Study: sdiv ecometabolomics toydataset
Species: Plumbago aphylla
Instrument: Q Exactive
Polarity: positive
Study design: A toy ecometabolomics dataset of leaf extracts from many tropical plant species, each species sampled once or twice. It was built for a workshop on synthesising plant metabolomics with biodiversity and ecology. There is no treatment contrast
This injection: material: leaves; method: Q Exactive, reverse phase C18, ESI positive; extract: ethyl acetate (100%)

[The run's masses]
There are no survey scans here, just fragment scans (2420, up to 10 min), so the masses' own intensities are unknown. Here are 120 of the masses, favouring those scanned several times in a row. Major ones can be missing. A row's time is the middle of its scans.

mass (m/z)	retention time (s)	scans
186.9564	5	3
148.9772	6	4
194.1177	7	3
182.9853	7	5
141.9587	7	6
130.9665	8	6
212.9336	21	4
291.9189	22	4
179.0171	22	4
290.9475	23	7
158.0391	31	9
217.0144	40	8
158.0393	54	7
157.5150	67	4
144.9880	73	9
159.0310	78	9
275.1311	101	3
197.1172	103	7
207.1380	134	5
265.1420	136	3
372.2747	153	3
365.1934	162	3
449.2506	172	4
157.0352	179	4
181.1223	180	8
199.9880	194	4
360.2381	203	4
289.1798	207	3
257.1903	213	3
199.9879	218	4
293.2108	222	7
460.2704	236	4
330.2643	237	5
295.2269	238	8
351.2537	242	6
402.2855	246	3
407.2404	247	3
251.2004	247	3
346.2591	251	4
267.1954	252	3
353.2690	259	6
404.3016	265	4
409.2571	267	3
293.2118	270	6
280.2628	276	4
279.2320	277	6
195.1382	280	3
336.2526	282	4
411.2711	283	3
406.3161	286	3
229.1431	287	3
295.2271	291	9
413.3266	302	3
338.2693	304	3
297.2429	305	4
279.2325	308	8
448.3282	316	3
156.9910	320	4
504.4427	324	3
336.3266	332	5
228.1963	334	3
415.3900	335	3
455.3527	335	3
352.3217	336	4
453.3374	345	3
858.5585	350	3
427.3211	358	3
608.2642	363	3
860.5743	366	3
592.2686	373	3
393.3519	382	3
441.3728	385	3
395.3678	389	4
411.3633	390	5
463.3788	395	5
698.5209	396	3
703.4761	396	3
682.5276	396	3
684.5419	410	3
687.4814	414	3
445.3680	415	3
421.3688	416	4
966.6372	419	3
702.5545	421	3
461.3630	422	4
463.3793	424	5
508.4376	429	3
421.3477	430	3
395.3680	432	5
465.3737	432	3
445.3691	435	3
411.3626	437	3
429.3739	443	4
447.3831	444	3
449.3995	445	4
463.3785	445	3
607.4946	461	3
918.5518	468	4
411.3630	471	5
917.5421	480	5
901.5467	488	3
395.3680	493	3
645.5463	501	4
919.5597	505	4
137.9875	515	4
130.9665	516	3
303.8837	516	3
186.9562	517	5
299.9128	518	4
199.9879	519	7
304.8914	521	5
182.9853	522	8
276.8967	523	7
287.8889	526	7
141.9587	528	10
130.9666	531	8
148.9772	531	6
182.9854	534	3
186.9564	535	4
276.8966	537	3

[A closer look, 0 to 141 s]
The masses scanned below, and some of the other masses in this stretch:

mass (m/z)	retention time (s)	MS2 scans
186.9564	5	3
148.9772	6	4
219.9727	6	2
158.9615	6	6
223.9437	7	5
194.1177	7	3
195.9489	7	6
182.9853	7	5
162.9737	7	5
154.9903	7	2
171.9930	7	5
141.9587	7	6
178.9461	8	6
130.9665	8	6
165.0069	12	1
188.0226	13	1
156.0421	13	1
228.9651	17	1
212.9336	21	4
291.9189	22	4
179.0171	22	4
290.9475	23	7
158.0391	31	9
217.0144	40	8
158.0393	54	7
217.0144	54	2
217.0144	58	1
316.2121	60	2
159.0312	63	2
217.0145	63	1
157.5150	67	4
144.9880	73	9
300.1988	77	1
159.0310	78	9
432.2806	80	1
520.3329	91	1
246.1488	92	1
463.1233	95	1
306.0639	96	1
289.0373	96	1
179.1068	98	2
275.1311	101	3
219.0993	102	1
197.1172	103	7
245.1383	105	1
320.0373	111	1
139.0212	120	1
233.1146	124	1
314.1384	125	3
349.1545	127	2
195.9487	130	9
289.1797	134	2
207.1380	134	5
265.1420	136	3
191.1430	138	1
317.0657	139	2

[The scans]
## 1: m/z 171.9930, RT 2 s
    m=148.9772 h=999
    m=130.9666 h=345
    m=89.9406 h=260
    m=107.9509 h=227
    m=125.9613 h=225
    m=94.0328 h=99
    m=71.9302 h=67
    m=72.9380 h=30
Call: Reads as inorganic or metal-containing ion. Confidence 0.80.

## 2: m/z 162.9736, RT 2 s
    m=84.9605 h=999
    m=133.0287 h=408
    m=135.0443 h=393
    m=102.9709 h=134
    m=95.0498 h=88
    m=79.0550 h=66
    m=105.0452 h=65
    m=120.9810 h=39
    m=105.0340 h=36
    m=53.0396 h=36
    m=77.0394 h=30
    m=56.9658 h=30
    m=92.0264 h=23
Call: Reads as calcium adduct ion (CaC3H7O3S+). Confidence 0.60.

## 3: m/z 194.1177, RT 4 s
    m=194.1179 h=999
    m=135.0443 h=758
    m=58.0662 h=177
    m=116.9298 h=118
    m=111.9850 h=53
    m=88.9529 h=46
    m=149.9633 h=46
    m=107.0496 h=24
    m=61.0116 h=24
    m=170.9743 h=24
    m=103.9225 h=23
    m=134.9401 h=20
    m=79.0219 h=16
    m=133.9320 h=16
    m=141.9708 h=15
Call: Tentative composition C11H16NO2+. The call may need more than this one scan. Confidence 0.56.
Annotated peaks:
- 58.0662 C3H8N+
- 135.0443 C8H7O2+ (C3H9N lost)
- 194.1179 precursor

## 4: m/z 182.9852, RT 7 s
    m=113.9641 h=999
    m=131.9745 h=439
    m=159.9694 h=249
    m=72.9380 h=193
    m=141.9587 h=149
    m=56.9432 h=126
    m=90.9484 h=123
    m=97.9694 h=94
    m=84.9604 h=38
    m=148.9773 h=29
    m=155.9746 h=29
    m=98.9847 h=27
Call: Reads as inorganic or metal-containing ion. Confidence 0.80.

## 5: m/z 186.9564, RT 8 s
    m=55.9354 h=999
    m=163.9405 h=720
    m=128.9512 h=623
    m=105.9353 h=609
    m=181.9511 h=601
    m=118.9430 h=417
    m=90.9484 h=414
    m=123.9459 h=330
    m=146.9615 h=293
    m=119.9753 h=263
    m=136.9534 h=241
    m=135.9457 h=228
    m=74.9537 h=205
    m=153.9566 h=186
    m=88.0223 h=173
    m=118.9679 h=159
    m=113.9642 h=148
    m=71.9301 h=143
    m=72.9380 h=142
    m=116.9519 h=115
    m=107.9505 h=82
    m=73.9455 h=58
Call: Reads as inorganic or metal-containing ion. Confidence 0.80.

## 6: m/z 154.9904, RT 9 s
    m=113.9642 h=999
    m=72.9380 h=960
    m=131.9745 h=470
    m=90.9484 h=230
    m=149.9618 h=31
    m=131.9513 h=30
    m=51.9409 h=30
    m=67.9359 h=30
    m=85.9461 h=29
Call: Reads as inorganic or metal-containing ion. Confidence 0.80.

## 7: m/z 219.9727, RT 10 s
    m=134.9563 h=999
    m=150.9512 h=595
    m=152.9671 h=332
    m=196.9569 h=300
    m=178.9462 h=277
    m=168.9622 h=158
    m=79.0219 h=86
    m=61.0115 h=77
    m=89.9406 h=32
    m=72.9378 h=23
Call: Reads as inorganic or metal-containing ion. Confidence 0.80.

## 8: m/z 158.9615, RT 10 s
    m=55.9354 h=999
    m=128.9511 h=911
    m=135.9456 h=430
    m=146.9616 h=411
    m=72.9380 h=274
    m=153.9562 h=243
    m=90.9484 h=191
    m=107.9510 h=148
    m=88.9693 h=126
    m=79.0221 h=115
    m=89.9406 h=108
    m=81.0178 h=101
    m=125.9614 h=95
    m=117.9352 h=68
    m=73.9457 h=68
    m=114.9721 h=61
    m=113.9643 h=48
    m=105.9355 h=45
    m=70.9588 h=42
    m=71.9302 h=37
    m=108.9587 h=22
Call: Reads as salt cluster ion. Confidence 0.80.

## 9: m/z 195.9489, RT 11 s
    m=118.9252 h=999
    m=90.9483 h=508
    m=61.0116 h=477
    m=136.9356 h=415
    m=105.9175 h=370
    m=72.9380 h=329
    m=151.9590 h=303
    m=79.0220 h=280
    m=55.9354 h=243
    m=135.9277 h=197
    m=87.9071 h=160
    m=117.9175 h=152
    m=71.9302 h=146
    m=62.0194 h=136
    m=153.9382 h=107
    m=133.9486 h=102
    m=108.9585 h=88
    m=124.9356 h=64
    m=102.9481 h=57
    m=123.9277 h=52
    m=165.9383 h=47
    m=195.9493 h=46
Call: Reads as inorganic or metal-containing ion. Confidence 0.80.

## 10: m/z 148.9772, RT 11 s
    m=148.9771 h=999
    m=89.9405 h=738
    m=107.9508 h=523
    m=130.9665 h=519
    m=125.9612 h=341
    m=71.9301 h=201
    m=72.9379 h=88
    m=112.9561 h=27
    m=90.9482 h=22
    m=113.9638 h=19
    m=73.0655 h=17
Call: Reads as iron adduct ion (FeC2H7NO3+). Confidence 0.97.

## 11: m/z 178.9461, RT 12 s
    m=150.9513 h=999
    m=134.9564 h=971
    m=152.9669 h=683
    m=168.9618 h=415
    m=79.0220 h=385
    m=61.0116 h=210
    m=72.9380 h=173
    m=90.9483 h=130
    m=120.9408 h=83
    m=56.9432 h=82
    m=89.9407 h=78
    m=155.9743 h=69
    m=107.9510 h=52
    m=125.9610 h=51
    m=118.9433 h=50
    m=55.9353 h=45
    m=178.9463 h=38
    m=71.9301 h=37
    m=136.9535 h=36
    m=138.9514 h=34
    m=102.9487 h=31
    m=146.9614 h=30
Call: Reads as inorganic or metal-containing ion. Confidence 0.80.

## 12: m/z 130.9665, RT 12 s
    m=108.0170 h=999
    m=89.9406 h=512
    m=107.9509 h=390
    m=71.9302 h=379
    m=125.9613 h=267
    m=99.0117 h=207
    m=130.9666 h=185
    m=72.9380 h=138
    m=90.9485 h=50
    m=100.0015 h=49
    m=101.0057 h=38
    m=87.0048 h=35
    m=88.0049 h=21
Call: Reads as inorganic or metal-containing ion. Confidence 0.80.

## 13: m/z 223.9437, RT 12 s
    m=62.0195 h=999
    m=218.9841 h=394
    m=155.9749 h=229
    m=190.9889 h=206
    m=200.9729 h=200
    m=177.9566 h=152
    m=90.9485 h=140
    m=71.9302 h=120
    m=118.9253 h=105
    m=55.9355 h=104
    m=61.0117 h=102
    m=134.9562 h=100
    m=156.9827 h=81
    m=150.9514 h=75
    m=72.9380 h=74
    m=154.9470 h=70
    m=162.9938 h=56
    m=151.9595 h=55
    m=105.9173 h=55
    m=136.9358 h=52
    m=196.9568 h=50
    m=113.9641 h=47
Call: Reads as inorganic or metal-containing ion. Confidence 0.80.

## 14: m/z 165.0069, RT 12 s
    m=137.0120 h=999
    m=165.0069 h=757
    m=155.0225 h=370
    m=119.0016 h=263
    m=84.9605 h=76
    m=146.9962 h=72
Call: Reads as calcium adduct ion (CaC3H9O5+). Confidence 0.66.

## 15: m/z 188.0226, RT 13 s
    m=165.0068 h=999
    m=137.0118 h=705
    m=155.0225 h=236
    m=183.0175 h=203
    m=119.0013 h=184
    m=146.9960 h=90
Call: Reads as calcium adduct ion (CaC5H10NO4+). Confidence 0.95.

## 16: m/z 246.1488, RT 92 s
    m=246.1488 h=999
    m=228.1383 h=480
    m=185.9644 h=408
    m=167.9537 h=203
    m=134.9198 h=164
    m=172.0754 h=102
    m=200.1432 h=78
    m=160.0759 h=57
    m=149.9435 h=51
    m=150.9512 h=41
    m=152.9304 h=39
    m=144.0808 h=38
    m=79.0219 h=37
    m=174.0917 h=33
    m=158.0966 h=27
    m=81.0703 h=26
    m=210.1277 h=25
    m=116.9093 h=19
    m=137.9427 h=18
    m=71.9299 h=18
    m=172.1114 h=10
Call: Ion formula C15H20NO2+; adduct and structure open.

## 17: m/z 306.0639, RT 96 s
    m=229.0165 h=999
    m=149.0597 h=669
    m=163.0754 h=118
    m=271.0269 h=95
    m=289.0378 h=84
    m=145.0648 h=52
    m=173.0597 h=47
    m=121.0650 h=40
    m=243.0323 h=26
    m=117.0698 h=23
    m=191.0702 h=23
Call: Formula candidates: C11H16NO7S+, score 0.53; C14H13ClN3O3+, score 0.32. Assuming C11H16NO7S+: fragment formulas: 289.0378 C11H13O7S+, 271.0269 C11H11O6S+, 229.0165 C9H9O5S+, 163.0754 C10H11O2+, 149.0597 C9H9O2+, 145.0648 C10H9O+, 121.0650 C8H9O+.

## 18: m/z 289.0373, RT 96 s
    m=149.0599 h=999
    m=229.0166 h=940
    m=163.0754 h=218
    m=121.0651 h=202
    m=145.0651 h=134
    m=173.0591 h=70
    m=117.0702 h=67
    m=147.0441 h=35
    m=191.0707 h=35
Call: Mass differences fit C2H4O2 to 229.0166. Formula candidates: C11H13O7S+, score 0.63; C10H10N4NaO3S+, score 0.08. The first would be C11H12O7S as [M+H]+. Assuming C11H13O7S+: fragment formulas: 229.0166 C9H9O5S+, 163.0754 C10H11O2+, 149.0599 C9H9O2+, 145.0651 C10H9O+, 121.0651 C8H9O+, 117.0702 C9H9+.

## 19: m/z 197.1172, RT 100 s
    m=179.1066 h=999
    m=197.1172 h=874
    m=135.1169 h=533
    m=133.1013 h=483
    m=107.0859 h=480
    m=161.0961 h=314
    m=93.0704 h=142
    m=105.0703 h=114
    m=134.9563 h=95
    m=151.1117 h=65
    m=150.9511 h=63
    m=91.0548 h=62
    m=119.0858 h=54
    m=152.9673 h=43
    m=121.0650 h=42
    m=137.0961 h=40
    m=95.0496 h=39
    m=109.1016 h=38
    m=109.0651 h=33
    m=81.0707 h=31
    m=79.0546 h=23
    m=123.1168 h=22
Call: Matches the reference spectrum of Loliolide. Formula C11H16O3, ion [M+H]+, structure CC1(C)CC(O)CC2(C)OC(=O)C=C12. Compound class: Benzofurans.
Annotated peaks:
- 79.0546 C6H7+
- 81.0707 C6H9+
- 91.0548 C7H7+
- 93.0704 C7H9+
- 95.0496 C6H7O+
- 105.0703 C8H9+ (C3H8O3 lost)
- 107.0859 C8H11+ (C3H6O3 lost)
- 109.0651 C7H9O+ (C4H8O2 lost)
- 109.1016 C8H13+ (C3H4O3 lost)
- 119.0858 C9H11+ (C2H6O3 lost)
- 121.0650 C8H9O+ (C3H8O2 lost)
- 123.1168 C9H15+ (C2H2O3 lost)
- 135.1169 C10H15+ (CH2O3 lost)
- 137.0961 C9H13O+ (C2H4O2 lost)
- 151.1117 C10H15O+ (CH2O2 lost)
- 161.0961 C11H13O+ (2 H2O lost)
- 179.1066 C11H15O2+ (H2O lost)
- 197.1172 precursor

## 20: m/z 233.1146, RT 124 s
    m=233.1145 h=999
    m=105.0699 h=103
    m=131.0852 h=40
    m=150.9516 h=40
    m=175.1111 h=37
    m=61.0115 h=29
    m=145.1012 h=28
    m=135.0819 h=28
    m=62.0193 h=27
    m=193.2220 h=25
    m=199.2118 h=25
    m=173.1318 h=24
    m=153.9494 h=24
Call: Tentative composition C12H18NaO3+. Confidence 0.74.
Annotated peaks:
- 105.0699 C8H9+
- 131.0852 C10H11+
- 135.0819 C9H11O+ (C3H7NaO2 lost)
- 145.1012 C11H13+
- 175.1111 C10H16NaO+ (C2H2O2 lost)
- 233.1145 precursor

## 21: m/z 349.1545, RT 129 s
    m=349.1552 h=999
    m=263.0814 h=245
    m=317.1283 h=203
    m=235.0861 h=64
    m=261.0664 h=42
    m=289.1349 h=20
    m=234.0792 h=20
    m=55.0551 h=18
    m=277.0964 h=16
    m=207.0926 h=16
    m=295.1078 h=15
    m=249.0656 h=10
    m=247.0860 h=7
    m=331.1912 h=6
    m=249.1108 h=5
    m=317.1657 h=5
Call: Ion formula C21H21N2O3+; adduct and structure open. Confidence 1.00. Likely class: Indoles and derivatives.
Structure candidates for C21H21N2O3 [M]+, most likely first:
- Serpentine, COC(=O)C1=COC(C)C2C[n+]3ccc4c([nH]c5ccccc54)c3CC12, p=28%
- other, p=72%
Annotated peaks:
- 55.0551 C4H7+
- 207.0926 C14H11N2+
- 235.0861 C15H11N2O+
- 261.0664 C16H9N2O2+ (C5H12O lost)
- 263.0814 C16H11N2O2+ (C5H10O lost)
- 277.0964 C17H13N2O2+ (C4H8O lost)
- 289.1349 C19H17N2O+ (C2H4O2 lost)
- 295.1078 C17H15N2O3+ (C4H6 lost)
- 317.1283 C20H17N2O2+ (CH4O lost)
- 349.1552 precursor

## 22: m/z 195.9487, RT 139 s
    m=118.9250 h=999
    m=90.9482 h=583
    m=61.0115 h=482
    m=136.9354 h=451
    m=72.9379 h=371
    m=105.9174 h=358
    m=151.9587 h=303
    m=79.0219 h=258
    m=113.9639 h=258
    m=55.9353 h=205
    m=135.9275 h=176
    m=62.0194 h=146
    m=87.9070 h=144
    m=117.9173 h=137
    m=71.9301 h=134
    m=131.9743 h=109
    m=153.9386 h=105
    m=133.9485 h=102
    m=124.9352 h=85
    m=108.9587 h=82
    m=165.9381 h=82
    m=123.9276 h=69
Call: Reads as inorganic or metal-containing ion. Confidence 0.80.

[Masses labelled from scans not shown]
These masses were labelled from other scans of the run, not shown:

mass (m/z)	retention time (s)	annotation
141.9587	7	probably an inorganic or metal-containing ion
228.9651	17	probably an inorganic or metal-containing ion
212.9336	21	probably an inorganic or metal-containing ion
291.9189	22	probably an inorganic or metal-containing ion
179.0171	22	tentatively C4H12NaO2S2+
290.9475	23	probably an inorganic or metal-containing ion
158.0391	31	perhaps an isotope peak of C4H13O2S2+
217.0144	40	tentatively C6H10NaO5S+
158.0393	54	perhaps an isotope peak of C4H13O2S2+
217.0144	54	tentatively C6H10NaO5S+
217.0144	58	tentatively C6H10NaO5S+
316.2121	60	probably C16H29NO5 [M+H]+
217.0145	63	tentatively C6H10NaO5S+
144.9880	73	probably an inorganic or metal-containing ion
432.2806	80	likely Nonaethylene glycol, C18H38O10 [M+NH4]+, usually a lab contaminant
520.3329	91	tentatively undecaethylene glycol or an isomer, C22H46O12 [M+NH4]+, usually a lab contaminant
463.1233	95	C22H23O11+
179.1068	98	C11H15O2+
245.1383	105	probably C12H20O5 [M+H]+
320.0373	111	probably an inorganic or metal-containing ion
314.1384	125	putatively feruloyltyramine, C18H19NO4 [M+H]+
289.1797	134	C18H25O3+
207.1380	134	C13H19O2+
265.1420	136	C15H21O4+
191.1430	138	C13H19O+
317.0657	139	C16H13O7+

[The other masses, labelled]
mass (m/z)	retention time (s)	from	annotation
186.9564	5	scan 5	probably an inorganic or metal-containing ion
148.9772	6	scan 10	probably an iron adduct ion
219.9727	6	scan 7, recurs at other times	probably an inorganic or metal-containing ion (perhaps background, or a peak's tail)
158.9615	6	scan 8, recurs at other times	probably a salt cluster ion (perhaps background, or a peak's tail)
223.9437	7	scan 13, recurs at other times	probably an inorganic or metal-containing ion (perhaps background, or a peak's tail)
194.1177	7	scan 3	tentatively C11H16NO2+
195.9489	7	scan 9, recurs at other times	probably an inorganic or metal-containing ion (perhaps background, or a peak's tail)
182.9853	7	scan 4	probably an inorganic or metal-containing ion
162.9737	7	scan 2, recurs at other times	probably a calcium adduct ion (perhaps background, or a peak's tail)
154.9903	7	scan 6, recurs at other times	probably an inorganic or metal-containing ion (perhaps background, or a peak's tail)
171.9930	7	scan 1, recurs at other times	probably an inorganic or metal-containing ion (perhaps background, or a peak's tail)
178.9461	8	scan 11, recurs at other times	probably an inorganic or metal-containing ion (perhaps background, or a peak's tail)
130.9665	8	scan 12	probably an inorganic or metal-containing ion
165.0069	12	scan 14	probably a calcium adduct ion
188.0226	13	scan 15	probably a calcium adduct ion
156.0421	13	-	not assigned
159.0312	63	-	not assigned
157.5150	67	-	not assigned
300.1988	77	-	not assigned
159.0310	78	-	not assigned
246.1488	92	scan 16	probably C15H20NO2+
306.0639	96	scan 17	not assigned
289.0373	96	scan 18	not assigned
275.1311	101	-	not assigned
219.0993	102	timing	probably [M+Na]+ of the molecule that gives 197.1172 (putatively Loliolide)
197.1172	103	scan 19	putatively Loliolide, C11H16O3 [M+H]+
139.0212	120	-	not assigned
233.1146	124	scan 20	tentatively C12H18NaO3+
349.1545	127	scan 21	C21H21N2O3+
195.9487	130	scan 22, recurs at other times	probably an inorganic or metal-containing ion (perhaps background, or a peak's tail)

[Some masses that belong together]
- At 103 s, 2 masses probably come from one molecule, putatively Loliolide (C11H16O3): 197.1172 [M+H]+ and 219.0993 [M+Na]+.